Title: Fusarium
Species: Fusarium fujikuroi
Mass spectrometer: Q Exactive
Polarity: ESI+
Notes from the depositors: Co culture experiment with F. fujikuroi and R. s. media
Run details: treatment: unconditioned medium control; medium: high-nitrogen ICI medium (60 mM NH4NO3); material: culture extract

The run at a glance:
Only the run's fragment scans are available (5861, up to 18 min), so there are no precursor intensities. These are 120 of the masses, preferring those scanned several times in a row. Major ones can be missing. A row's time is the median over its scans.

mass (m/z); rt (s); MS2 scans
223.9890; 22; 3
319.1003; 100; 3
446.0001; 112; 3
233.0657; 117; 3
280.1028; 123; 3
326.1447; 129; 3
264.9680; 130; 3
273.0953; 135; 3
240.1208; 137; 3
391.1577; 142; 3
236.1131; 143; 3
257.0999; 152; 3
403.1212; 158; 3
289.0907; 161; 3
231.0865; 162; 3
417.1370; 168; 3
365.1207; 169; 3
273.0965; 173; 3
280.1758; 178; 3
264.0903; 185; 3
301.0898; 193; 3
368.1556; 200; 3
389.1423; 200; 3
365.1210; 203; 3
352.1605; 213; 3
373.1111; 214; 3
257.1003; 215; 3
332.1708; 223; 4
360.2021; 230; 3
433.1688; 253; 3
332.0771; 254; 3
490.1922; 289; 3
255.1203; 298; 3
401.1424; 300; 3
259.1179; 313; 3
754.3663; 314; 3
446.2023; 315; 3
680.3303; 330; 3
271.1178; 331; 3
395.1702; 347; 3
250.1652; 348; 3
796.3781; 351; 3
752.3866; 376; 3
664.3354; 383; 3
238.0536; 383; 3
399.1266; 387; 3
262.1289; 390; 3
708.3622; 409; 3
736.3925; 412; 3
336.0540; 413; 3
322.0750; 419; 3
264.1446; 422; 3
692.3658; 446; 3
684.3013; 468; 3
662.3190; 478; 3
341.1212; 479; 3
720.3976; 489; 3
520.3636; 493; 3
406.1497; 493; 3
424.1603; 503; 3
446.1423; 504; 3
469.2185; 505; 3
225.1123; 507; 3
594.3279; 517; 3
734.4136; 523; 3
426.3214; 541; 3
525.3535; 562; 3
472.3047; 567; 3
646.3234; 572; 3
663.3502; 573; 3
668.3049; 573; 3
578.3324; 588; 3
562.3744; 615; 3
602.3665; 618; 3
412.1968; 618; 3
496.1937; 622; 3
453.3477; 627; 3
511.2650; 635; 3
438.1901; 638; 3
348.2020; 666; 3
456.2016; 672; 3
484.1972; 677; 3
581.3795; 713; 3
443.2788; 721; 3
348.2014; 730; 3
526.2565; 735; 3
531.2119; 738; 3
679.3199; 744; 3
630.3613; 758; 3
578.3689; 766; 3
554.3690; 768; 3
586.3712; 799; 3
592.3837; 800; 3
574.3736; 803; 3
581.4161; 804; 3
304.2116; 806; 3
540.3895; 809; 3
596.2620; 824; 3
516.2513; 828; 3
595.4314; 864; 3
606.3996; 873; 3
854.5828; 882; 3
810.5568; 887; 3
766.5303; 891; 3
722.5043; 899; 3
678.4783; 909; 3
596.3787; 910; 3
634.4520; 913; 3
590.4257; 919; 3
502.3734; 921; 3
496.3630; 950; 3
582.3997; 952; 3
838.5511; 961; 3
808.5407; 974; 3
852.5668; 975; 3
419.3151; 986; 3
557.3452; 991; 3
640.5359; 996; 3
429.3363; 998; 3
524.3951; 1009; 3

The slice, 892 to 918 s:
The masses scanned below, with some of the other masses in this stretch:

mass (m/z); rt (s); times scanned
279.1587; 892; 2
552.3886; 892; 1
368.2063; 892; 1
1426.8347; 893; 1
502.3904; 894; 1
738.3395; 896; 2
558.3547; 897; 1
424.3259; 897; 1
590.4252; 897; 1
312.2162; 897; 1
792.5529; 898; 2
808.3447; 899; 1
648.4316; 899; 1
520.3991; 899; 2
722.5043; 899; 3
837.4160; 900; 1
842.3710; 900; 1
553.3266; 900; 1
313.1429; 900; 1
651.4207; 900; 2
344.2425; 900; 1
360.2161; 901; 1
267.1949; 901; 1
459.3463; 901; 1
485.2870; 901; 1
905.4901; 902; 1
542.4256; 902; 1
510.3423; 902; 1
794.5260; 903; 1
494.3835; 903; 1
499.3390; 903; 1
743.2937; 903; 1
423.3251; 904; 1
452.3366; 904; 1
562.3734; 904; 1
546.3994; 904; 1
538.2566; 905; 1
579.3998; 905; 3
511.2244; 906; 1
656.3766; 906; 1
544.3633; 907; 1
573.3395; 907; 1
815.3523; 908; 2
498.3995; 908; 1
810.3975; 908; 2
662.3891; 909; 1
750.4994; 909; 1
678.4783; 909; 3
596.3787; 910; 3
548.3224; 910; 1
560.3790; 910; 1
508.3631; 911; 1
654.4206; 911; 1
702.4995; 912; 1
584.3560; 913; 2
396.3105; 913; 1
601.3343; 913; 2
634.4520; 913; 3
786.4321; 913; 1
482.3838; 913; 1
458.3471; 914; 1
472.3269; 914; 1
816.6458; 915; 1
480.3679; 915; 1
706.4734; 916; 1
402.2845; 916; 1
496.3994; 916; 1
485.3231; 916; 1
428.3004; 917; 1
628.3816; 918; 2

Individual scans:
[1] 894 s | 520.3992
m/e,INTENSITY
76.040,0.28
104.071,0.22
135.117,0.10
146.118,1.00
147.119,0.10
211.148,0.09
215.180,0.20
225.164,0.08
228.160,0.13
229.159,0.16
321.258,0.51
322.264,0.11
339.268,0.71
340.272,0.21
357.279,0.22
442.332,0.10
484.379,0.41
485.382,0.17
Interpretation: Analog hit: Val-DCA | CC(C)C(NC(=O)CCC(C)C1CCC2C3CCC4CC(O)CCC4(C)C3CC(O)C12C)C(=O)O | [M+H]+ | delta +28.0313 | +C2H4. Likely C31H53NO5, observed as [M+H]+. The formula is firmer than the structure.
Peaks:
484.379 = C31H50NO3+ loss of 2 H2O
229.159 = C16H21O+
228.160 = C12H22NO3+
225.164 = C17H21+
215.180 = C16H23+
211.148 = C16H19+
146.118 = C7H16NO2+
135.117 = C10H15+

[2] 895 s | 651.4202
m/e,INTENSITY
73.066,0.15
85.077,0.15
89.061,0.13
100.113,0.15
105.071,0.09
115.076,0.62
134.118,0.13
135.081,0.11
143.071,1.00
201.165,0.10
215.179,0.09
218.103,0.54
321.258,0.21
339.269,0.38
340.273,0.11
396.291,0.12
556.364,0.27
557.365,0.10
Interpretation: By mass alone: 134.118 C6H16NO2+, 115.076 C6H11O2+, 105.071 C8H9+, 100.113 C6H14N+, 89.061 C4H9O2+, 85.077 C4H9N2+. Formula candidates: C35H59N2O9+, score 0.32.

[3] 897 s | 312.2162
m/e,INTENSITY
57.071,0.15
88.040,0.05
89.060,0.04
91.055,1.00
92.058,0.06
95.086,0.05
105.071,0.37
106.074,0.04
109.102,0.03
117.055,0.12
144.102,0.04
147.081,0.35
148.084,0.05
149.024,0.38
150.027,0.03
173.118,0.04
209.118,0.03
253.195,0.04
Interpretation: Likely formula C17H26O4 ([M+NH4]+, ion C17H30NO4+). Confidence 0.83.
Peaks:
149.024 = C8H5O3+
147.081 = C10H11O+
117.055 = C5H9O3+
105.071 = C8H9+
95.086 = C7H11+
91.055 = C7H7+
57.071 = C4H9+

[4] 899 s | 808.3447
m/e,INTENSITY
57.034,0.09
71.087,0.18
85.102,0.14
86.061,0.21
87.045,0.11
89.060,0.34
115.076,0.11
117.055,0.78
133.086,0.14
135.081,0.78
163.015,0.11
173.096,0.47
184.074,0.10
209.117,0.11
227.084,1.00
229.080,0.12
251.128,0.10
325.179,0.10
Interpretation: By mass alone: 135.081 C9H11O+, 117.055 C5H9O3+, 115.076 C6H11O2+, 89.060 C4H9O2+, 87.045 C4H7O2+, 86.061 C4H8NO+, 85.102 C6H13+, 57.034 C3H5O+. Commonly read as 89.060 (polyethylene glycol unit), though other structures fit.

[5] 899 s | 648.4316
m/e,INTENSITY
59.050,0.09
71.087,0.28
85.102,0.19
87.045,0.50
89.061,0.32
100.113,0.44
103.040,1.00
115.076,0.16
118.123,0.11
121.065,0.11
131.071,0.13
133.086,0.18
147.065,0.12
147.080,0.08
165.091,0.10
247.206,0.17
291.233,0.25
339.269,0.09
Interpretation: Ion formula C33H62NO11+; adduct and structure open. Confidence 1.00.
Peaks:
339.269 = C24H35O+
291.233 = C19H31O2+
247.206 = C17H27O+
165.091 = C10H13O2+
147.080 = C10H11O+
147.065 = C6H11O4+
133.086 = C6H13O3+
131.071 = C6H11O3+
121.065 = C8H9O+
115.076 = C6H11O2+
103.040 = C4H7O3+
89.061 = C4H9O2+
87.045 = C4H7O2+
85.102 = C6H13+
71.087 = C5H11+
59.050 = C3H7O+

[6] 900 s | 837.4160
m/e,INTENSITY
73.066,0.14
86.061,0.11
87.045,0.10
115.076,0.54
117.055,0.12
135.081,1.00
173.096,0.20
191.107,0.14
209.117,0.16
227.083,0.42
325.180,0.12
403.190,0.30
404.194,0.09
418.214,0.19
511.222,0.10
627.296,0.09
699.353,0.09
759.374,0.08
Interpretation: By mass alone: 135.081 C9H11O+, 117.055 C5H9O3+, 115.076 C6H11O2+, 87.045 C4H7O2+, 86.061 C4H8NO+.

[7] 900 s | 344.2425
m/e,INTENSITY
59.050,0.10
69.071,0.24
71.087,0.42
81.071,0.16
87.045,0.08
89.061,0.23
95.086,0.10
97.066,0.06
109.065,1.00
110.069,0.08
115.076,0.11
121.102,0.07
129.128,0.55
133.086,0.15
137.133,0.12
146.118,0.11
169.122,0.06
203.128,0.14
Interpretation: Ion formula C18H34NO5+; adduct and structure open. Confidence 0.99.
Peaks:
203.128 = C10H19O4+
169.122 = C10H17O2+
146.118 = C7H16NO2+
137.133 = C10H17+
129.128 = C8H17O+
121.102 = C9H13+
115.076 = C6H11O2+
109.065 = C7H9O+
97.066 = C6H9O+
95.086 = C7H11+
87.045 = C4H7O2+
81.071 = C6H9+
71.087 = C5H11+
69.071 = C5H9+
59.050 = C3H7O+

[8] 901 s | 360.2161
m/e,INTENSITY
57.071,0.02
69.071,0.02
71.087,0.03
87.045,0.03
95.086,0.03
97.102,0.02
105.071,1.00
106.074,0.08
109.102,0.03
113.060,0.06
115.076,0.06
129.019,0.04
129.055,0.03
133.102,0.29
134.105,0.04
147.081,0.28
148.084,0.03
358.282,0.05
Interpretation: Tentative composition C21H30NO4+. Confidence 0.81.
Peaks:
147.081 = C10H11O+
133.102 = C10H13+
115.076 = C6H11O2+
113.060 = C6H9O2+
105.071 = C8H9+

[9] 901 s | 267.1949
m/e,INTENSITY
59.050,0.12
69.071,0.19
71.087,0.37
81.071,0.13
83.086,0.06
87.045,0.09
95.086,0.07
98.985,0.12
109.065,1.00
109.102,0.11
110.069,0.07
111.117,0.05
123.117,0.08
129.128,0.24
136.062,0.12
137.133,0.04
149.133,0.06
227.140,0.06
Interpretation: Likely formula C16H26O3 ([M+H]+, ion C16H27O3+). Confidence 0.76.
Peaks:
149.133 = C11H17+
137.133 = C10H17+
129.128 = C8H17O+
123.117 = C9H15+
111.117 = C8H15+
109.102 = C8H13+
109.065 = C7H9O+
95.086 = C7H11+
87.045 = C4H7O2+
83.086 = C6H11+
81.071 = C6H9+
71.087 = C5H11+
69.071 = C5H9+
59.050 = C3H7O+

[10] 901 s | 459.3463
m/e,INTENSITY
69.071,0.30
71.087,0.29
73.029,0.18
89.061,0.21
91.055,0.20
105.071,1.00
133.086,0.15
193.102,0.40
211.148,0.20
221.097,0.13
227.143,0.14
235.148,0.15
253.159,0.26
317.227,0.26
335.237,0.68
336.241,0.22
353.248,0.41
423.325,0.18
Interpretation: Tentative composition C29H47O4+. Another ion of the same compound would help confirm this. Confidence 0.74.
Peaks:
423.325 = C29H43O2+ loss of 2 H2O
235.148 = C18H19+
227.143 = C16H19O+
221.097 = C16H13O+
211.148 = C16H19+
193.102 = C15H13+
105.071 = C8H9+
91.055 = C7H7+
73.029 = C3H5O2+
71.087 = C5H11+
69.071 = C5H9+

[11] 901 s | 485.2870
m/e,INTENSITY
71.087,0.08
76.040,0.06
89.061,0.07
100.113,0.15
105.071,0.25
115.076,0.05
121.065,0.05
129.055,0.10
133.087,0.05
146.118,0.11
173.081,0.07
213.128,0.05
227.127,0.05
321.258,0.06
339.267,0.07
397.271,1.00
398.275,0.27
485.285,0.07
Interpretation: Tentative composition C27H42NaO6+. Another ion of the same compound would help confirm this. Confidence 0.78.
Peaks:
485.285 = C27H42NaO6+ (precursor)
397.271 = C24H38NaO3+ loss of C3H4O3
339.267 = C22H36NaO+
321.258 = C24H33+
227.127 = C12H19O4+
213.128 = C15H17O+
173.081 = C8H13O4+
129.055 = C6H9O3+
121.065 = C8H9O+
115.076 = C6H11O2+
105.071 = C8H9+
71.087 = C5H11+

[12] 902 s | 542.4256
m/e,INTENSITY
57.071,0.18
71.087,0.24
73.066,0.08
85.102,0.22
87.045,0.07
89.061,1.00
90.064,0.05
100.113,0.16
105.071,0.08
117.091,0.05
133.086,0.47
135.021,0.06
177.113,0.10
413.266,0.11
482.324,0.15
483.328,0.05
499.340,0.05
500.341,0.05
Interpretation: Ion formula C27H60NO9+; adduct and structure open. Confidence 1.00.
Peaks:
177.113 = C8H17O4+
133.086 = C6H13O3+
117.091 = C6H13O2+
105.071 = C8H9+
89.061 = C4H9O2+
87.045 = C4H7O2+
85.102 = C6H13+
73.066 = C4H9O+
71.087 = C5H11+
57.071 = C4H9+

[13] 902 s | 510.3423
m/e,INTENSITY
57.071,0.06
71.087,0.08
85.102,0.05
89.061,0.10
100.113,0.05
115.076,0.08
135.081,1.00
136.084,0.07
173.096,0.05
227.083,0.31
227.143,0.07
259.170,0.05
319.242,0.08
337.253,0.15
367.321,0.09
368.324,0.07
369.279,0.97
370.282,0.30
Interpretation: Likely formula C28H44O7 ([M+NH4]+, ion C28H48NO7+). Confidence 0.96. Likely class: Steroids and steroid derivatives.
Peaks:
369.279 = C25H37O2+
367.321 = C23H43O3+
259.170 = C17H23O2+
227.143 = C16H19O+
173.096 = C12H13O+
135.081 = C9H11O+
115.076 = C6H11O2+
85.102 = C6H13+
71.087 = C5H11+
57.071 = C4H9+

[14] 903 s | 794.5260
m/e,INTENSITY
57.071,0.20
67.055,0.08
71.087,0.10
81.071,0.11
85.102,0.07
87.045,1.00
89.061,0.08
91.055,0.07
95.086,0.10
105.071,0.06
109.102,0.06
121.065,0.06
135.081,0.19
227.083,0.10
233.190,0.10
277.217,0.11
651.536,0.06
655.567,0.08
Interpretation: Tentative composition C40H76NO14+. Confidence 0.54.
Ranked candidates for C40H72O14 [M+NH4]+:
Roselipin 1B, CCC(C)CC(C)CC(C)C(OC1OC(CO)C(O)C(O)C1O)C(C)C=C(C)C(O)C(C)C=C(C)C(O)C(C)C=C(C)C(=O)OCC(O)C(O)C(O)CO: 18%
CCCCCCCCc1ccc(OCCOCCOCCOCCOCCOCCOCCOCCOCCOCCOCCOCCOC(C)=O)cc1: 4%
something else: 78%
Peaks:
277.217 = C18H29O2+
233.190 = C16H25O+
135.081 = C9H11O+
121.065 = C8H9O+
109.102 = C8H13+
105.071 = C8H9+
95.086 = C7H11+
91.055 = C7H7+
89.061 = C4H9O2+
87.045 = C4H7O2+
85.102 = C6H13+
81.071 = C6H9+
71.087 = C5H11+
67.055 = C5H7+

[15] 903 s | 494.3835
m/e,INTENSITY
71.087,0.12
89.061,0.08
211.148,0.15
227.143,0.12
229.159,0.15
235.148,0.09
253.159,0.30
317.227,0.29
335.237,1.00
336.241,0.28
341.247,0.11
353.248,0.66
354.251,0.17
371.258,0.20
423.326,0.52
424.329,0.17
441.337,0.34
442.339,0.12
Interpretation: Ion formula C29H52NO5+; adduct and structure open. Some main peaks are unassigned, so the spectrum may be mixed.

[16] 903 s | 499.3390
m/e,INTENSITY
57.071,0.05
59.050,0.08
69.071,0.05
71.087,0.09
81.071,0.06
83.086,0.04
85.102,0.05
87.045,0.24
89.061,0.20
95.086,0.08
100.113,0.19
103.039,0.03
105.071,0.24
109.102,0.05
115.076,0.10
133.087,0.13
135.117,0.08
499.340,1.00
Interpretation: Likely formula C29H48O5 ([M+Na]+, ion C29H48NaO5+). Confidence 0.90. Likely class: Steroids and steroid derivatives. Another ion of the same compound would help confirm this.
Peaks:
499.340 = C29H48NaO5+ (precursor)
135.117 = C10H15+
115.076 = C6H11O2+
109.102 = C8H13+
105.071 = C8H9+
103.039 = C4H7O3+
95.086 = C7H11+
87.045 = C4H7O2+
85.102 = C6H13+
83.086 = C6H11+
81.071 = C6H9+
71.087 = C5H11+
69.071 = C5H9+
57.071 = C4H9+

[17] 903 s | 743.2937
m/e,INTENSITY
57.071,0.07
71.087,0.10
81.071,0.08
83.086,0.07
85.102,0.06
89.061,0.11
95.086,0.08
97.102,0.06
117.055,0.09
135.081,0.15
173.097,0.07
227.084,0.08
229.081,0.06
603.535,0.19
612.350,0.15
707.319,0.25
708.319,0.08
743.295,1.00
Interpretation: Losses from the precursor: HCl to 707.319. By mass alone: 135.081 C9H11O+, 117.055 C5H9O3+, 97.102 C7H13+, 95.086 C7H11+, 89.061 C4H9O2+, 85.102 C6H13+, 83.086 C6H11+, 81.071 C6H9+. Commonly read as 89.061 (polyethylene glycol unit), though other structures fit.

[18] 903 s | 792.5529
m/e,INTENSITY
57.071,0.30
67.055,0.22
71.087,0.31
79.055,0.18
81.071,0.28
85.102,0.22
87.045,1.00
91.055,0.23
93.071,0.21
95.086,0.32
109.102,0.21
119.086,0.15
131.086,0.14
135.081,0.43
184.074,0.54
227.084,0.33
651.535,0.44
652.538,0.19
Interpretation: Tentative composition C45H79NO8P+. Confidence 0.82. Likely class: Glycerophospholipids.
Peaks:
651.535 = C43H71O4+
227.084 = C11H16O3P+
184.074 = C5H15NO4P+
135.081 = C9H11O+
131.086 = C10H11+
119.086 = C9H11+
109.102 = C8H13+
95.086 = C7H11+
93.071 = C7H9+
91.055 = C7H7+
87.045 = C4H7O2+
85.102 = C6H13+
81.071 = C6H9+
79.055 = C6H7+
71.087 = C5H11+
67.055 = C5H7+
57.071 = C4H9+

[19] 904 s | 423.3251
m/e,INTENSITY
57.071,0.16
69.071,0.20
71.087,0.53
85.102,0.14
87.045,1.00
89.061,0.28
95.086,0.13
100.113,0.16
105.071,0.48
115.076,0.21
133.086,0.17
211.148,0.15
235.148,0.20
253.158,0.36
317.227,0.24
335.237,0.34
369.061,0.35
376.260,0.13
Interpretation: Tentative composition C29H43O2+. Another ion of the same compound would help confirm this. Confidence 0.78.
Peaks:
335.237 = C24H31O+ loss of C5H12O
253.158 = C18H21O+
235.148 = C18H19+
211.148 = C16H19+
115.076 = C6H11O2+
105.071 = C8H9+
95.086 = C7H11+
87.045 = C4H7O2+
85.102 = C6H13+
71.087 = C5H11+
69.071 = C5H9+

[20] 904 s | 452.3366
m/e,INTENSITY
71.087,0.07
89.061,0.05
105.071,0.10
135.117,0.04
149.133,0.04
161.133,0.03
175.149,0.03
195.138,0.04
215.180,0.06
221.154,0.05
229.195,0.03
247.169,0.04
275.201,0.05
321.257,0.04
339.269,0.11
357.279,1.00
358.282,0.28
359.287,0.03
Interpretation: Likely formula C26H42O5 ([M+NH4]+, ion C26H46NO5+). Confidence 0.91. Likely class: Steroids and steroid derivatives.
Ranked candidates for C26H42O5 [M+NH4]+:
CC(=O)OC1CC2CC(O)CCC2(C)C2CCC3(C)C(C(C)CCC(=O)O)CCC3C12: 11%
CC(=O)OC1CCC2(C)C(CCC3C2CC(O)C2(C)C(C(C)CCC(=O)O)CCC32)C1: 10%
CC(=O)OC1CCC2(C)C(C1)CC(O)C1C2CCC2(C)C(C(C)CCC(=O)O)CCC12: 9%
CC(=O)OC1CC2C(CCC3CC(O)CCC32C)C2CCC(C(C)CCC(=O)O)C12C: 5%
something else: 65%
Peaks:
357.279 = C24H37O2+
339.269 = C24H35O+
321.257 = C24H33+
275.201 = C18H27O2+
221.154 = C14H21O2+
215.180 = C16H23+
195.138 = C12H19O2+
135.117 = C10H15+
105.071 = C8H9+
71.087 = C5H11+

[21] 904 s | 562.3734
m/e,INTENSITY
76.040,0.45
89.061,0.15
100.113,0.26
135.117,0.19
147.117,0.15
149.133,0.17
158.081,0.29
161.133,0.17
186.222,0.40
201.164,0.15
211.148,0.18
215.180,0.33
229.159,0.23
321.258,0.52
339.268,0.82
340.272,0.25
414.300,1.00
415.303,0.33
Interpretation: Likely formula C32H51NO7 ([M+H]+, ion C32H52NO7+). Confidence 0.86. Likely class: Steroids and steroid derivatives.
Peaks:
414.300 = C26H40NO3+
339.268 = C24H35O+
321.258 = C24H33+
229.159 = C16H21O+
215.180 = C16H23+
211.148 = C16H19+
201.164 = C15H21+
186.222 = C12H28N+
161.133 = C12H17+
158.081 = C7H12NO3+
149.133 = C11H17+
147.117 = C11H15+
135.117 = C10H15+
100.113 = C6H14N+
76.040 = C2H6NO2+

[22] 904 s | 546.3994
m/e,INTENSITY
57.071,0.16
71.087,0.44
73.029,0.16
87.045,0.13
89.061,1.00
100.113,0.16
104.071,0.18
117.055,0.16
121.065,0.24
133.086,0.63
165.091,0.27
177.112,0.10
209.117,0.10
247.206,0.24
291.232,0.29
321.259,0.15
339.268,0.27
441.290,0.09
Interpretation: [M+NH4]+ of C29H52O8; best candidate, uncertain: CCCCCCCCCc1ccc(OCCOCCOCCOCCOCCOCCOCCO)cc1. Confidence 0.64.
Ranked candidates for C29H52O8 [M+NH4]+:
CCCCCCCCCc1ccc(OCCOCCOCCOCCOCCOCCOCCO)cc1: 64%
CC(C)CCCCCCc1ccc(OCCOCCOCCOCCOCCOCCOCCO)cc1: 4%
something else: 32%
Peaks:
291.232 = C19H31O2+
247.206 = C17H27O+
209.117 = C12H17O3+
165.091 = C10H13O2+
121.065 = C8H9O+
117.055 = C5H9O3+
87.045 = C4H7O2+
73.029 = C3H5O2+
71.087 = C5H11+

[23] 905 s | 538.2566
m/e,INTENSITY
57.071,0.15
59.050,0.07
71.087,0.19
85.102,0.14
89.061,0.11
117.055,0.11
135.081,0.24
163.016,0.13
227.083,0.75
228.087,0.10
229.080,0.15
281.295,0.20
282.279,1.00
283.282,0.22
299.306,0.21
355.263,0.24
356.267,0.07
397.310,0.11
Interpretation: By mass alone: 135.081 C9H11O+, 117.055 C5H9O3+, 89.061 C4H9O2+, 85.102 C6H13+.

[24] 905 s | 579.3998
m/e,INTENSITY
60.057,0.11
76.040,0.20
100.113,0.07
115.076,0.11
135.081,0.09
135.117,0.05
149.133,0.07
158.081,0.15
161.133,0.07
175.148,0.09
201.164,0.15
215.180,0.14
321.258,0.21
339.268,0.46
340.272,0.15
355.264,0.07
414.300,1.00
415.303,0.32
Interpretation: Comes out with scan 21, and together they fit one molecule, C32H51NO7, as [M+H]+ there and [M+NH4]+ here. The ion is then C32H55N2O7+.
Peaks:
414.300 = C26H40NO3+
355.264 = C24H35O2+
339.268 = C24H35O+
215.180 = C16H23+
201.164 = C15H21+
175.148 = C13H19+
161.133 = C12H17+
158.081 = C7H12NO3+
149.133 = C11H17+
135.117 = C10H15+
135.081 = C9H11O+
115.076 = C6H11O2+
100.113 = C6H14N+
76.040 = C2H6NO2+

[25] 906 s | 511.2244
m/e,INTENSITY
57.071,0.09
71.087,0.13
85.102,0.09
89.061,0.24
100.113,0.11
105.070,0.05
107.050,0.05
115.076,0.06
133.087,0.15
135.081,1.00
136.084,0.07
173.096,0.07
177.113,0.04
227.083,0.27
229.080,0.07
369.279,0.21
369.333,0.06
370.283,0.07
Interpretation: Likely formula C30H35ClO5 ([M+H]+, ion C30H36ClO5+). Confidence 0.75.
Peaks:
227.083 = C12H16ClO2+
173.096 = C12H13O+
135.081 = C9H11O+
115.076 = C6H11O2+
107.050 = C7H7O+
105.070 = C8H9+
85.102 = C6H13+
71.087 = C5H11+
57.071 = C4H9+

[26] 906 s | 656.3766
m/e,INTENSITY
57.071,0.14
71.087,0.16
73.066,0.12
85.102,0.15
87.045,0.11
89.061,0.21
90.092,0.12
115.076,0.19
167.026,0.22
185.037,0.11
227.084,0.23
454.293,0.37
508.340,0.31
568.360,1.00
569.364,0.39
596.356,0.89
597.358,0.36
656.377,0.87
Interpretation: Losses from the precursor: C2H4O2 to 596.356. By mass alone: 115.076 C6H11O2+, 90.092 C4H12NO+, 89.061 C4H9O2+, 87.045 C4H7O2+, 85.102 C6H13+, 73.066 C4H9O+. Commonly read as 89.061 (polyethylene glycol unit), though other structures fit.

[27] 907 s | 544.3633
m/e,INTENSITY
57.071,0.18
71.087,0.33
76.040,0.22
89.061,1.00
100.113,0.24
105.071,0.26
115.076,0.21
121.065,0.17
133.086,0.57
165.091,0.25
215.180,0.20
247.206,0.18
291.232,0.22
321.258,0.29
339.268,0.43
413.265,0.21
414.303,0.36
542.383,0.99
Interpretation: Likely formula C32H49NO6 ([M+H]+, ion C32H50NO6+). Confidence 0.71. Likely class: Steroids and steroid derivatives.
Peaks:
414.303 = C26H40NO3+
339.268 = C24H35O+
321.258 = C24H33+
291.232 = C19H31O2+
247.206 = C17H27O+
215.180 = C16H23+
165.091 = C10H13O2+
121.065 = C8H9O+
115.076 = C6H11O2+
105.071 = C8H9+
100.113 = C6H14N+
76.040 = C2H6NO2+
71.087 = C5H11+
57.071 = C4H9+

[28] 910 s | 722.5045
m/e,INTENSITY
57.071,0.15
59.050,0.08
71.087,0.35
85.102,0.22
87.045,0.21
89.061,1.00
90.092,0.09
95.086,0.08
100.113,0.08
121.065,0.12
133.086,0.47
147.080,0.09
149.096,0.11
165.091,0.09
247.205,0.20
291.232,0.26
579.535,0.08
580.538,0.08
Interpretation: Tentatively CCCCCCCCCc1ccc(OCCOCCOCCOCCOCCOCCOCCOCCOCCOCCOCCO)cc1 or a related isomer (C37H68O12, [M+NH4]+). Confidence 0.52. Likely class: Phenol ethers.
Ranked candidates for C37H68O12 [M+NH4]+:
CCCCCCCCCc1ccc(OCCOCCOCCOCCOCCOCCOCCOCCOCCOCCOCCO)cc1: 37%
CCCCCCC(C)(C)c1ccc(OCCOCCOCCOCCOCCOCCOCCOCCOCCOCCOCCO)cc1: 11%
CCC(C)CCC(CC)c1ccc(OCCOCCOCCOCCOCCOCCOCCOCCOCCOCCOCCO)cc1: 6%
something else: 46%
Peaks:
291.232 = C19H31O2+
247.205 = C17H27O+
165.091 = C10H13O2+
149.096 = C10H13O+
147.080 = C10H11O+
133.086 = C6H13O3+
121.065 = C8H9O+
95.086 = C7H11+
89.061 = C4H9O2+
87.045 = C4H7O2+
85.102 = C6H13+
71.087 = C5H11+
57.071 = C4H9+

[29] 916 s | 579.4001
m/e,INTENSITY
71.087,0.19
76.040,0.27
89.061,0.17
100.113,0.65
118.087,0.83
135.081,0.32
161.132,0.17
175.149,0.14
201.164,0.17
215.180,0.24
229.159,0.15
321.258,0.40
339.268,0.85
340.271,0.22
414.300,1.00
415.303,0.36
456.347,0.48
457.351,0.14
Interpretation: This mass peaks at the same time as that of scan 21, and the two masses fit one molecule, C32H51NO7, as [M+H]+ there and [M+NH4]+ here. That would make the ion C32H55N2O7+.
Peaks:
456.347 = C29H46NO3+
414.300 = C26H40NO3+
339.268 = C24H35O+
229.159 = C16H21O+
215.180 = C16H23+
201.164 = C15H21+
175.149 = C13H19+
161.132 = C12H17+
135.081 = C9H11O+
118.087 = C5H12NO2+
100.113 = C6H14N+
76.040 = C2H6NO2+
71.087 = C5H11+

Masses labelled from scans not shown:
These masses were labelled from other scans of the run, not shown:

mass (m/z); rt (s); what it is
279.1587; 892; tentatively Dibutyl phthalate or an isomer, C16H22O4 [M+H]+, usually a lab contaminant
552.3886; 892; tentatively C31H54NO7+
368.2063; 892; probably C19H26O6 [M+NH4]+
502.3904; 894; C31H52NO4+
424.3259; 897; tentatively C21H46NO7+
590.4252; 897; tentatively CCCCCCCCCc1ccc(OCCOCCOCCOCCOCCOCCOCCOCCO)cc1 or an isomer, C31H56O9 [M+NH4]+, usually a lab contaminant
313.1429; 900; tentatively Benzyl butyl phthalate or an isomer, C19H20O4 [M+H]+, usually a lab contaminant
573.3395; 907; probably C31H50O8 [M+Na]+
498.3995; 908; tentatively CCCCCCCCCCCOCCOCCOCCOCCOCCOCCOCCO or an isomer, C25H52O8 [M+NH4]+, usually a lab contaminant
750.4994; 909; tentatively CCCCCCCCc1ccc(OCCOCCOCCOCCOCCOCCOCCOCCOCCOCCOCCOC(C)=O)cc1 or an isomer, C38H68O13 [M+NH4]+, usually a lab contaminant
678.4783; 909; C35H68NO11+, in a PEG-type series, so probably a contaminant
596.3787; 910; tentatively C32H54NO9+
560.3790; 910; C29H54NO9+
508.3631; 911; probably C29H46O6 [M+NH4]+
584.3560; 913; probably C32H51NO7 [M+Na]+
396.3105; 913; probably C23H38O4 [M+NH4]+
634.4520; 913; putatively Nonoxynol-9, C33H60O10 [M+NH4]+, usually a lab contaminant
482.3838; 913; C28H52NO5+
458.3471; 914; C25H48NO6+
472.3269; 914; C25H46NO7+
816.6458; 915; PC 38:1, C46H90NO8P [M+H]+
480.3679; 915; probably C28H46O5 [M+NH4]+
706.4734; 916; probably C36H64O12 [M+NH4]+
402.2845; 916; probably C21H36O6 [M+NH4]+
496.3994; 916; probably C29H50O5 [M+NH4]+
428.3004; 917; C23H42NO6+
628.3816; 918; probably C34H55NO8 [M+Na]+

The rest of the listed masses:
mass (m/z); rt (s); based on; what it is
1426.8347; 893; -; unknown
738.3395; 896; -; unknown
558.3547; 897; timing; probably [M+K]+ of the molecule that gives 520.3991 (C31H53NO5)
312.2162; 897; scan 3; probably C17H26O4 [M+NH4]+
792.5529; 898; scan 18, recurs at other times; tentatively C45H79NO8P+ (perhaps background, or a peak's tail)
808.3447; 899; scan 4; unknown
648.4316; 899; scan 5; C33H62NO11+
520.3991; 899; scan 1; probably C31H53NO5 [M+H]+
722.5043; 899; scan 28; tentatively CCCCCCCCCc1ccc(OCCOCCOCCOCCOCCOCCOCCOCCOCCOCCOCCO)cc1 or an isomer, C37H68O12 [M+NH4]+, usually a lab contaminant
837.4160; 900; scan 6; unknown
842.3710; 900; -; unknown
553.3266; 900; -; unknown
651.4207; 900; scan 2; unknown
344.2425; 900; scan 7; C18H34NO5+
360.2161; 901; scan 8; tentatively C21H30NO4+
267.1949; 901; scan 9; probably C16H26O3 [M+H]+
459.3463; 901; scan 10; tentatively C29H47O4+
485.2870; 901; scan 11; tentatively C27H42NaO6+
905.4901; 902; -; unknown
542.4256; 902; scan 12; C27H60NO9+
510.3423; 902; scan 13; probably C28H44O7 [M+NH4]+
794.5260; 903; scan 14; tentatively C40H76NO14+
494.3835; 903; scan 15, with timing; probably [M+NH4]+ of the molecule that gives 499.3390 (C29H48O5)
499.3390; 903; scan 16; probably C29H48O5 [M+Na]+
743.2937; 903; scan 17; unknown
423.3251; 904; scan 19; tentatively C29H43O2+
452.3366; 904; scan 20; probably C26H42O5 [M+NH4]+
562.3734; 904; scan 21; probably C32H51NO7 [M+H]+
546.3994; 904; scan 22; tentatively CCCCCCCCCc1ccc(OCCOCCOCCOCCOCCOCCOCCO)cc1, C29H52O8 [M+NH4]+, usually a lab contaminant
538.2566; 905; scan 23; unknown
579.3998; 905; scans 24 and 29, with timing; probably [M+NH4]+ of the molecule that gives 562.3734 (C32H51NO7)
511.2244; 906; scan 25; probably C30H35ClO5 [M+H]+
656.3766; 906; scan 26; unknown
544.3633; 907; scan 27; probably C32H49NO6 [M+H]+
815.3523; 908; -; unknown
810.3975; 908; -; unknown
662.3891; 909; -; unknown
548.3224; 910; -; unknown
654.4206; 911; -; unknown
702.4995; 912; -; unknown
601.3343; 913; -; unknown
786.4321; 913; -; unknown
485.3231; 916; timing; probably [M+Na]+ of the molecule that gives 480.3679 (C28H46O5)

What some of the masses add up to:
- At 899 s, 2 masses probably come from one molecule, C31H53NO5: 520.3991 [M+H]+ and 558.3547 [M+K]+.
- At 903 s, 2 masses probably come from one molecule, C29H48O5: 499.3390 [M+Na]+ and 494.3835 [M+NH4]+.
- At 904 s, 2 masses probably come from one molecule, C32H51NO7: 562.3734 [M+H]+ and 579.3998 [M+NH4]+.
- At 915 s, 2 masses probably come from one molecule, C28H46O5: 480.3679 [M+NH4]+ and 485.3231 [M+Na]+.